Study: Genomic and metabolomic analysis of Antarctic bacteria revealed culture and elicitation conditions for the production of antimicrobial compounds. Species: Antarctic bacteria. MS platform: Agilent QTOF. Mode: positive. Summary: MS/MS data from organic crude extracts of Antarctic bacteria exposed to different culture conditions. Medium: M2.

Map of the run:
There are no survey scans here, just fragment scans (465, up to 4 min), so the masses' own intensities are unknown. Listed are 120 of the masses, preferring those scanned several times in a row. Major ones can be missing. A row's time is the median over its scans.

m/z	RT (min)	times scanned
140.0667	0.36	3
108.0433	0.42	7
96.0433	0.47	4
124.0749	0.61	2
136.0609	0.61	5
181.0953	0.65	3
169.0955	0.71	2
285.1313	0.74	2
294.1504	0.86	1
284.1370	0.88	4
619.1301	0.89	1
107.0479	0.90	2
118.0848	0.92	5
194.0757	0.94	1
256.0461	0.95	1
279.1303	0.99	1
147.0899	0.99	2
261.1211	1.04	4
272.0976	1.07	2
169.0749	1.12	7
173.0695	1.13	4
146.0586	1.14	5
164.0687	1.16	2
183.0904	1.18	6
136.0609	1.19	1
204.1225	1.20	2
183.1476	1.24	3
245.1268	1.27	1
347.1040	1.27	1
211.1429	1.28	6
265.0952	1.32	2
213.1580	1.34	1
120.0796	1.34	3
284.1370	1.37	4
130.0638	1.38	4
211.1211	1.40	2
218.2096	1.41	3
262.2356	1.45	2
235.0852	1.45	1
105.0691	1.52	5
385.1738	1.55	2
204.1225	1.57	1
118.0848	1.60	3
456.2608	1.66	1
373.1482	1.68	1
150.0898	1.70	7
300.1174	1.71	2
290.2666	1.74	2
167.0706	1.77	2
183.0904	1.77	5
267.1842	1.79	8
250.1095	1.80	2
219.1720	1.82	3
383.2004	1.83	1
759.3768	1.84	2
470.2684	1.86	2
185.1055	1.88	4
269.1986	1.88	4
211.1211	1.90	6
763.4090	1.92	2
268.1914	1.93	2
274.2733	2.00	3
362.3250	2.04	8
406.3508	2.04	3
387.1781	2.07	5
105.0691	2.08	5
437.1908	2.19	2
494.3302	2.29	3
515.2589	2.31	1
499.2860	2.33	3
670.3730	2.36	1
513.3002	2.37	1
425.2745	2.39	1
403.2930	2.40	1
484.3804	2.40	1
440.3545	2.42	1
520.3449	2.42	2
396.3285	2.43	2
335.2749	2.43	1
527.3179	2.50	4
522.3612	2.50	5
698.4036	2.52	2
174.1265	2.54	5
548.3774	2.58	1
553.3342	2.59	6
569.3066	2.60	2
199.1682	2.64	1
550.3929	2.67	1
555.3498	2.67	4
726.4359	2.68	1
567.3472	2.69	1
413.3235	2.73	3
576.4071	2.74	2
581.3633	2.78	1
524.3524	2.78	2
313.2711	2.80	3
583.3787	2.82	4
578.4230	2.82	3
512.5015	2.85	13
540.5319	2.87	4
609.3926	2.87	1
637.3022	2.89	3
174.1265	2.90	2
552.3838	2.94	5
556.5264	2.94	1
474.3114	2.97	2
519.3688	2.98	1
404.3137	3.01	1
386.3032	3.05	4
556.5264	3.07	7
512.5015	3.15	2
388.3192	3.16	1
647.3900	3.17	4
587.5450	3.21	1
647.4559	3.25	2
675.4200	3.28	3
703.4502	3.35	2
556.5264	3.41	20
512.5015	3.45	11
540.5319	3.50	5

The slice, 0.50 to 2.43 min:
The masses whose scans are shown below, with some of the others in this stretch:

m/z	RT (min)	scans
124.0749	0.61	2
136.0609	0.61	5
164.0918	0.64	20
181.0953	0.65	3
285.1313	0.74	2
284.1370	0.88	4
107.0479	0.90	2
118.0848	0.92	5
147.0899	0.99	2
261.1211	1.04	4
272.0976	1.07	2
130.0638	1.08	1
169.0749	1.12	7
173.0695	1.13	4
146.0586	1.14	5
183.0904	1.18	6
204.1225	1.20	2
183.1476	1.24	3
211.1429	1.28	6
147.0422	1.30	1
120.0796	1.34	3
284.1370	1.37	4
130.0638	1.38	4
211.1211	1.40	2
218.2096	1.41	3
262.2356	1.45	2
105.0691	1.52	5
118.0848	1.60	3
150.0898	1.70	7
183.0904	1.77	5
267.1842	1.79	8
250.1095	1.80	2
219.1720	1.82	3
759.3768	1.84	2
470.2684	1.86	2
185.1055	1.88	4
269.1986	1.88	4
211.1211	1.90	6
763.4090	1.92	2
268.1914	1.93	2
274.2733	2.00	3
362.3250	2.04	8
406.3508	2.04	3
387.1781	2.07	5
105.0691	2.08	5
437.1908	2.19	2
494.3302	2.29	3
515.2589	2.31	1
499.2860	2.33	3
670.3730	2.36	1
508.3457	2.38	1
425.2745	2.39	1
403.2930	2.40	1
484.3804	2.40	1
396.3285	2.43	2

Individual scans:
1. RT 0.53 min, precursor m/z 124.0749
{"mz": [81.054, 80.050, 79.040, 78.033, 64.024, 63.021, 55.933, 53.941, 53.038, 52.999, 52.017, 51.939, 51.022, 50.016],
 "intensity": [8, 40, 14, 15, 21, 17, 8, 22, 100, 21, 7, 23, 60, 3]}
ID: Ion C7H10NO+, likely [M+H]+ of C7H9NO; structure open.
Chance of each structure for C7H9NO [M+H]+: 2-Amino-4-methylphenol, Cc1ccc(O)c(N)c1 0.06; 4-amino-2-methylphenol, Cc1cc(N)ccc1O 0.06; not listed 0.88
Annotated peaks: 51.022 C4H3+; 52.017 C3H2N+; 53.038 C4H5+; 63.021 C5H3+; 78.033 C5H4N+; 80.050 C5H6N+

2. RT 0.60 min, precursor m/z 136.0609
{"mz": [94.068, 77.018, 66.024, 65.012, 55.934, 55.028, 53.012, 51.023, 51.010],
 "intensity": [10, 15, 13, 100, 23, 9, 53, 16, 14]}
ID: Composition C5H6N5+; not identified further.
Annotated peaks: 53.012 C2HN2+; 55.028 C2H3N2+; 65.012 C3HN2+

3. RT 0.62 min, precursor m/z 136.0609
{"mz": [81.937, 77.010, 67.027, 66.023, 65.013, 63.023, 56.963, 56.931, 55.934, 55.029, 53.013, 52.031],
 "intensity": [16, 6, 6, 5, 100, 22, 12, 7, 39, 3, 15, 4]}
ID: Composition C5H6N5+; not identified further.
Annotated peaks: 53.013 C2HN2+; 65.013 C3HN2+

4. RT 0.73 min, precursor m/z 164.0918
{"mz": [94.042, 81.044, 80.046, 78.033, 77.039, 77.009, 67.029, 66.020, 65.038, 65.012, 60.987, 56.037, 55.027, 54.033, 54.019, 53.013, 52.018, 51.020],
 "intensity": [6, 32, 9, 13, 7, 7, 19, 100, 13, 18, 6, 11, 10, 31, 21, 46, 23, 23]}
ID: Ion C7H10N5+, likely [M+H]+ of C7H9N5; structure open.
Chance of each structure for C7H9N5 [M+H]+: 6-dimethylaminopurine, CN(C)c1ncnc2nc[nH]c12 0.25; not listed 0.75
Annotated peaks: 52.018 C3H2N+; 53.013 C2HN2+; 54.033 C3H4N+; 65.012 C3HN2+; 67.029 C3H3N2+; 78.033 C5H4N+; 81.044 C4H5N2+

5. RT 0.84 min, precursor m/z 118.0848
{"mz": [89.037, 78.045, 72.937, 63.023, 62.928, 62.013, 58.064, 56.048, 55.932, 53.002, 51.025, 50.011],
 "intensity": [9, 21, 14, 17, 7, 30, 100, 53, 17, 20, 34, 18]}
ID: Composition C5H12NO2+; not identified further.
Annotated peaks: 53.002 C3HO+; 56.048 C3H6N+; 58.064 C3H8N+

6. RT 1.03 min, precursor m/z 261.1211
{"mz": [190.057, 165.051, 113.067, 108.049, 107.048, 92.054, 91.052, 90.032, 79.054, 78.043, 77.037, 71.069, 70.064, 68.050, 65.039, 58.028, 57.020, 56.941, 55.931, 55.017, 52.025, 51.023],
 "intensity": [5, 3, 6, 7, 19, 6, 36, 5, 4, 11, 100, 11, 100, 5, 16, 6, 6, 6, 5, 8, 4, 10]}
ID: cyclo(tyrosyl-prolyl), O=C1NC(Cc2ccc(O)cc2)C(=O)N2CCCC12 or a close isomer (C14H16N2O3, [M+H]+). Class: Carboxylic acids and derivatives.
Annotated peaks: 51.023 C4H3+; 55.017 C3H3O+; 58.028 C2H4NO+; 65.039 C5H5+; 68.050 C4H6N+; 70.064 C4H8N+; 77.037 C6H5+; 107.048 C7H7O+

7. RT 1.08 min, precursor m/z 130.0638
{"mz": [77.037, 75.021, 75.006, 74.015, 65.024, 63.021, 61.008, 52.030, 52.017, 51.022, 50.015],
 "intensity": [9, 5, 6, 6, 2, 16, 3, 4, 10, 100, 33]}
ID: Level 2: Quinoline | C9H7N | [M+H]+ | c1ccc2ncccc2c1.
Annotated peaks: 51.022 C4H3+; 77.037 C6H5+ phenyl

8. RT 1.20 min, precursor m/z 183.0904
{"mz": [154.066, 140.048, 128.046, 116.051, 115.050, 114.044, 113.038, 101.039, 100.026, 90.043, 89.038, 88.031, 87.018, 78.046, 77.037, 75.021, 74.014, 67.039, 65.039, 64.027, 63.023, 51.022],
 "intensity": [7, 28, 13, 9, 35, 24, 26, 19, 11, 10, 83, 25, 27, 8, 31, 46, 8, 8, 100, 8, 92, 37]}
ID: Ion C12H11N2+, likely [M+H]+ of C12H10N2; structure open.
Annotated peaks: 51.022 C4H3+; 63.023 C5H3+; 65.039 C5H5+; 77.037 C6H5+; 89.038 C7H5+; 101.039 C8H5+; 113.038 C9H5+; 140.048 C10H6N+; 154.066 C11H8N+

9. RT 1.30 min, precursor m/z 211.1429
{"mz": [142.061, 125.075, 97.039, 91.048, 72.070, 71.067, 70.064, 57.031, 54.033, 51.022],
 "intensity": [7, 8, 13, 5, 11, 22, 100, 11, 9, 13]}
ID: Ion C11H19N2O2+, likely [M+H]+ of C11H18N2O2; structure open. Class: Carboxylic acids and derivatives.
Chance of each structure for C11H18N2O2 [M+H]+: Cyclo(proline-leucine), CC(C)CC1NC(=O)C2CCCN2C1=O 0.49; not listed 0.51
Annotated peaks: 51.022 C4H3+; 54.033 C3H4N+; 70.064 C4H8N+; 97.039 C4H5N2O+

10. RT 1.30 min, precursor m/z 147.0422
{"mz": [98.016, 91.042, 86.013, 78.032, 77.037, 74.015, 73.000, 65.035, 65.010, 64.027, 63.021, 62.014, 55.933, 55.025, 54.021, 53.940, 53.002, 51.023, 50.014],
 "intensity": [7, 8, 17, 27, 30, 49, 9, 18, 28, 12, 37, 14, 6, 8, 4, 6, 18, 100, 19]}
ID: Tentative formulas, best first: C9H7O2+, score 0.79. Assuming C9H7O2+: fragments: 77.037 C6H5+, 63.021 C5H3+, 53.002 C3HO+, 51.023 C4H3+.

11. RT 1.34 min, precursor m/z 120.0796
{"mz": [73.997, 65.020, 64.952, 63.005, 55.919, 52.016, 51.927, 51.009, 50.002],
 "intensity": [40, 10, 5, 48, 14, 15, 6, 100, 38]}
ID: Composition C8H10N+; not identified further.
Annotated peaks: 50.002 C3N+

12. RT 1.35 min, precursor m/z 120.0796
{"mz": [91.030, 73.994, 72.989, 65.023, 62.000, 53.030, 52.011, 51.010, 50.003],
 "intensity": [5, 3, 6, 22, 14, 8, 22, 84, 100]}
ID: Composition C8H10N+; not identified further.
Annotated peaks: 50.003 C3N+

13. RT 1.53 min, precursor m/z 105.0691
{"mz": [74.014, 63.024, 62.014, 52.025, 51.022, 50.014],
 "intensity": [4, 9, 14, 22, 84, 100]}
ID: Composition C8H9+; not identified further.
Annotated peaks: 51.022 C4H3+; 63.024 C5H3+

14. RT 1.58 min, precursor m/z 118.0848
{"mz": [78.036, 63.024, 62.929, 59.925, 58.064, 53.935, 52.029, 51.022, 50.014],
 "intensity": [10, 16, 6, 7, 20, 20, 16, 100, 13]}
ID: Composition C5H12NO2+; not identified further.
Annotated peaks: 51.022 C4H3+; 58.064 C3H8N+

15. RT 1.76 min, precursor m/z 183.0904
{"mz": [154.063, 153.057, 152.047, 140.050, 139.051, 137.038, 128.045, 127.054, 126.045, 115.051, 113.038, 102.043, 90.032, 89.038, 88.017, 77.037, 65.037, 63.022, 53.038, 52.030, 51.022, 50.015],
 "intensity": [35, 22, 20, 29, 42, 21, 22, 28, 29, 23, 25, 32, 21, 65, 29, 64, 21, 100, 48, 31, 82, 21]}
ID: Ion C12H11N2+, likely [M+H]+ of C12H10N2; structure open.
Chance of each structure for C12H10N2 [M+H]+: 5,10-dihydrophenazine, c1ccc2c(c1)Nc1ccccc1N2 0.07; 9H-carbazol-3-amine, Nc1ccc2[nH]c3ccccc3c2c1 0.05; not listed 0.88
Annotated peaks: 51.022 C4H3+; 53.038 C4H5+; 63.022 C5H3+; 77.037 C6H5+; 89.038 C7H5+; 90.032 C6H4N+; 113.038 C9H5+; 127.054 C10H7+; 140.050 C10H6N+; 152.047 C11H6N+

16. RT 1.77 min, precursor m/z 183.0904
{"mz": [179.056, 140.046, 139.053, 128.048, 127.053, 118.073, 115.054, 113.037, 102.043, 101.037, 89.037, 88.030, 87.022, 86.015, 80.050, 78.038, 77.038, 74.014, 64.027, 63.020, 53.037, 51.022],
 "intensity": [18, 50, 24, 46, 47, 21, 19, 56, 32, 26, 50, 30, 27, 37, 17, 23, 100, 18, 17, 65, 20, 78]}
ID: Ion C12H11N2+, likely [M+H]+ of C12H10N2; structure open.
Chance of each structure for C12H10N2 [M+H]+: 5,10-dihydrophenazine, c1ccc2c(c1)Nc1ccccc1N2 0.07; 9H-carbazol-3-amine, Nc1ccc2[nH]c3ccccc3c2c1 0.05; not listed 0.88
Annotated peaks: 51.022 C4H3+; 77.038 C6H5+; 80.050 C5H6N+; 115.054 C9H7+; 127.053 C10H7+; 128.048 C9H6N+; 139.053 C11H7+

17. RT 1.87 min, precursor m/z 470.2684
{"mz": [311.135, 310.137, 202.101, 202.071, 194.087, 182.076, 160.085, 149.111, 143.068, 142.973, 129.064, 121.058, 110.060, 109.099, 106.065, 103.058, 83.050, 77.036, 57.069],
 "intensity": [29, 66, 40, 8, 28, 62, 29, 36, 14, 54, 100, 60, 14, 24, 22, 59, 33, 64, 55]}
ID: Fragments with one fitting formula: 106.065 C7H8N+, 57.069 C4H9+.

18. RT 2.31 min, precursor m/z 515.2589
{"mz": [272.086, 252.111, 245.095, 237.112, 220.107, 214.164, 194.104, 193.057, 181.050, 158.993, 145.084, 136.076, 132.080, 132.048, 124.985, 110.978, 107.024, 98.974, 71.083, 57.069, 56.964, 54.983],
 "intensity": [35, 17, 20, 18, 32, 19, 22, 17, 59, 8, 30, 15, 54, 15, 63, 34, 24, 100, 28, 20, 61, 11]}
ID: Composition C24H44KO9+; not identified further. Another ion of the same compound would help confirm this. Much of the strong signal is not assigned to this ion.

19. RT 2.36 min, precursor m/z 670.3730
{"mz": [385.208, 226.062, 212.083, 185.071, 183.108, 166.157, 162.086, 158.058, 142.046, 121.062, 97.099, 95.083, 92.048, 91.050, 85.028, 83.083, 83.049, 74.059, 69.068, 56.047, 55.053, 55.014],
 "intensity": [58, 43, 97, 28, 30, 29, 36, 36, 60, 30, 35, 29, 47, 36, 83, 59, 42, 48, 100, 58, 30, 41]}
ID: Fragments with one fitting formula: 74.059 C3H8NO+, 69.068 C5H9+, 55.053 C4H7+.

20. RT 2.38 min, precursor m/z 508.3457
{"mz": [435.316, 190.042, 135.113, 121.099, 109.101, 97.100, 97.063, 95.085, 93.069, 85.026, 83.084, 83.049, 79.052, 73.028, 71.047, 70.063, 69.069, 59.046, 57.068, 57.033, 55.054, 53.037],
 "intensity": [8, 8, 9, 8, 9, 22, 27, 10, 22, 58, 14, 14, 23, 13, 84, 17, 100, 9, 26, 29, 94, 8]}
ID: Fragments with one fitting formula: 109.101 C8H13+, 97.100 C7H13+, 83.084 C6H11+, 73.028 C3H5O2+, 69.069 C5H9+, 57.033 C3H5O+, 55.054 C4H7+.

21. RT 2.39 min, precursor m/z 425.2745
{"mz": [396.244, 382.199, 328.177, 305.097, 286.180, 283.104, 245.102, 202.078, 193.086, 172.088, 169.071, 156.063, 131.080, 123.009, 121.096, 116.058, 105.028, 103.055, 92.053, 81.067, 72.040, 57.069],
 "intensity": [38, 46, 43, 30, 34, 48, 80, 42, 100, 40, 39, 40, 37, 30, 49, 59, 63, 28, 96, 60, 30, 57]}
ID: Fragments with one fitting formula: 131.080 C5H11N2O2+, 57.069 C4H9+.

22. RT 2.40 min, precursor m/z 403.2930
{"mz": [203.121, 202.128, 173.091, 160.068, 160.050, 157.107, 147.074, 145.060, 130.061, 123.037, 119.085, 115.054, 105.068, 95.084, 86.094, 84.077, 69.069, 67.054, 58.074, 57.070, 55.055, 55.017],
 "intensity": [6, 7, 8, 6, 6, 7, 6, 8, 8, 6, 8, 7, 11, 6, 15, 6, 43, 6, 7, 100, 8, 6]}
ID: Fragments with one fitting formula: 147.074 C5H11N2O3+, 119.085 C9H11+, 69.069 C5H9+, 67.054 C5H7+, 57.070 C4H9+, 55.055 C4H7+, 55.017 C3H3O+.

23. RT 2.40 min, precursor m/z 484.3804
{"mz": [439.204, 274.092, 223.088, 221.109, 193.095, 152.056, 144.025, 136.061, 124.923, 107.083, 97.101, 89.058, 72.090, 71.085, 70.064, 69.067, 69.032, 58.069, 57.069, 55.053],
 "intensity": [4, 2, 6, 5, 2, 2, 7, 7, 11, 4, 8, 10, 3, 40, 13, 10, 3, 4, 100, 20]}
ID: Tentatively CCCCCCCCCCOCCOCCOCCOCCOCCOCCOCCO or a related isomer (C24H50O8, [M+NH4]+). Class: Organooxygen compounds. A better scan would help confirm this.
Annotated peaks: 55.053 C4H7+; 57.069 C4H9+; 71.085 C5H11+; 89.058 C4H9O2+; 97.101 C7H13+

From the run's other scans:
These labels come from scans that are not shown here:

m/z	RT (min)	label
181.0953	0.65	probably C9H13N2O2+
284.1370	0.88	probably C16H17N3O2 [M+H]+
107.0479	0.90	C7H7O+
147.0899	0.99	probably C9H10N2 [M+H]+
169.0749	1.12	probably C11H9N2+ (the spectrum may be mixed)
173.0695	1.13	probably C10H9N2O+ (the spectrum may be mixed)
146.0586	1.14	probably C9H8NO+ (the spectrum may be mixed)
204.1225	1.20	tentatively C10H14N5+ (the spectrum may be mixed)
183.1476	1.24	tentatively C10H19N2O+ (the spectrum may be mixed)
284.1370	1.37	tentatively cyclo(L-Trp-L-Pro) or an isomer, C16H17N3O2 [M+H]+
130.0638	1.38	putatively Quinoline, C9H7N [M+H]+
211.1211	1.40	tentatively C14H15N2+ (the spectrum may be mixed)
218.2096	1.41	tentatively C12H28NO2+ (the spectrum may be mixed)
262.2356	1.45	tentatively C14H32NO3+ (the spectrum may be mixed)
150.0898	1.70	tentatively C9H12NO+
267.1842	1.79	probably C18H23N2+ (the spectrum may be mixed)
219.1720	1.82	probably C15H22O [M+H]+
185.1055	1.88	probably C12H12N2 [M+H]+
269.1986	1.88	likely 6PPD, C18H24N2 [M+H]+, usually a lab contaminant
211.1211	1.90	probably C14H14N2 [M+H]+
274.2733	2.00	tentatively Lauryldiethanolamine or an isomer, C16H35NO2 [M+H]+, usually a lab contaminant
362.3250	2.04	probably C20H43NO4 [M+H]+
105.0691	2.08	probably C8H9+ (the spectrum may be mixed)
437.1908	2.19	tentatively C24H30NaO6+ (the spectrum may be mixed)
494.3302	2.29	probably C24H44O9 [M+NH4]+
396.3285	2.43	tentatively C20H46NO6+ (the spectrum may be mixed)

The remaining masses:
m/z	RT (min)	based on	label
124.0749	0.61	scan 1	probably C7H9NO [M+H]+
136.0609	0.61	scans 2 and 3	C5H6N5+
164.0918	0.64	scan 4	probably C7H9N5 [M+H]+
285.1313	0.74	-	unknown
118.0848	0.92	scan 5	C5H12NO2+
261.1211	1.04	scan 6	cyclo(tyrosyl-prolyl) or an isomer, C14H16N2O3 [M+H]+
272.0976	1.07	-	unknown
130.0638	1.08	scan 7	putatively Quinoline, C9H7N [M+H]+
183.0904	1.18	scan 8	probably C12H10N2 [M+H]+
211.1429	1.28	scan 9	probably C11H18N2O2 [M+H]+
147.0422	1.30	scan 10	unknown
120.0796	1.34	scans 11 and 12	C8H10N+
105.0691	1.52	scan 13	C8H9+
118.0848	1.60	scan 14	C5H12NO2+
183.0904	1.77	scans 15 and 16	probably C12H10N2 [M+H]+
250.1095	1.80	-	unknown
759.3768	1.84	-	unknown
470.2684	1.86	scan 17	unknown
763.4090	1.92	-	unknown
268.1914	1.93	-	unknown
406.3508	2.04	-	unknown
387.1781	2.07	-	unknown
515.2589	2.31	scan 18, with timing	probably [M+K]+ of the molecule that gives 494.3302 (C24H44O9)
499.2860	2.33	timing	probably [M+Na]+ of the molecule that gives 494.3302 (C24H44O9)
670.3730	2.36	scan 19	unknown
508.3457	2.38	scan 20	unknown
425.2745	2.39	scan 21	unknown
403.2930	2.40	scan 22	unknown
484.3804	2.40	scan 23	tentatively CCCCCCCCCCOCCOCCOCCOCCOCCOCCOCCO or an isomer, C24H50O8 [M+NH4]+, usually a lab contaminant

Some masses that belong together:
- At 2.29 min, 3 masses probably come from one molecule, C24H44O9: 494.3302 [M+NH4]+, 499.2860 [M+Na]+ and 515.2589 [M+K]+.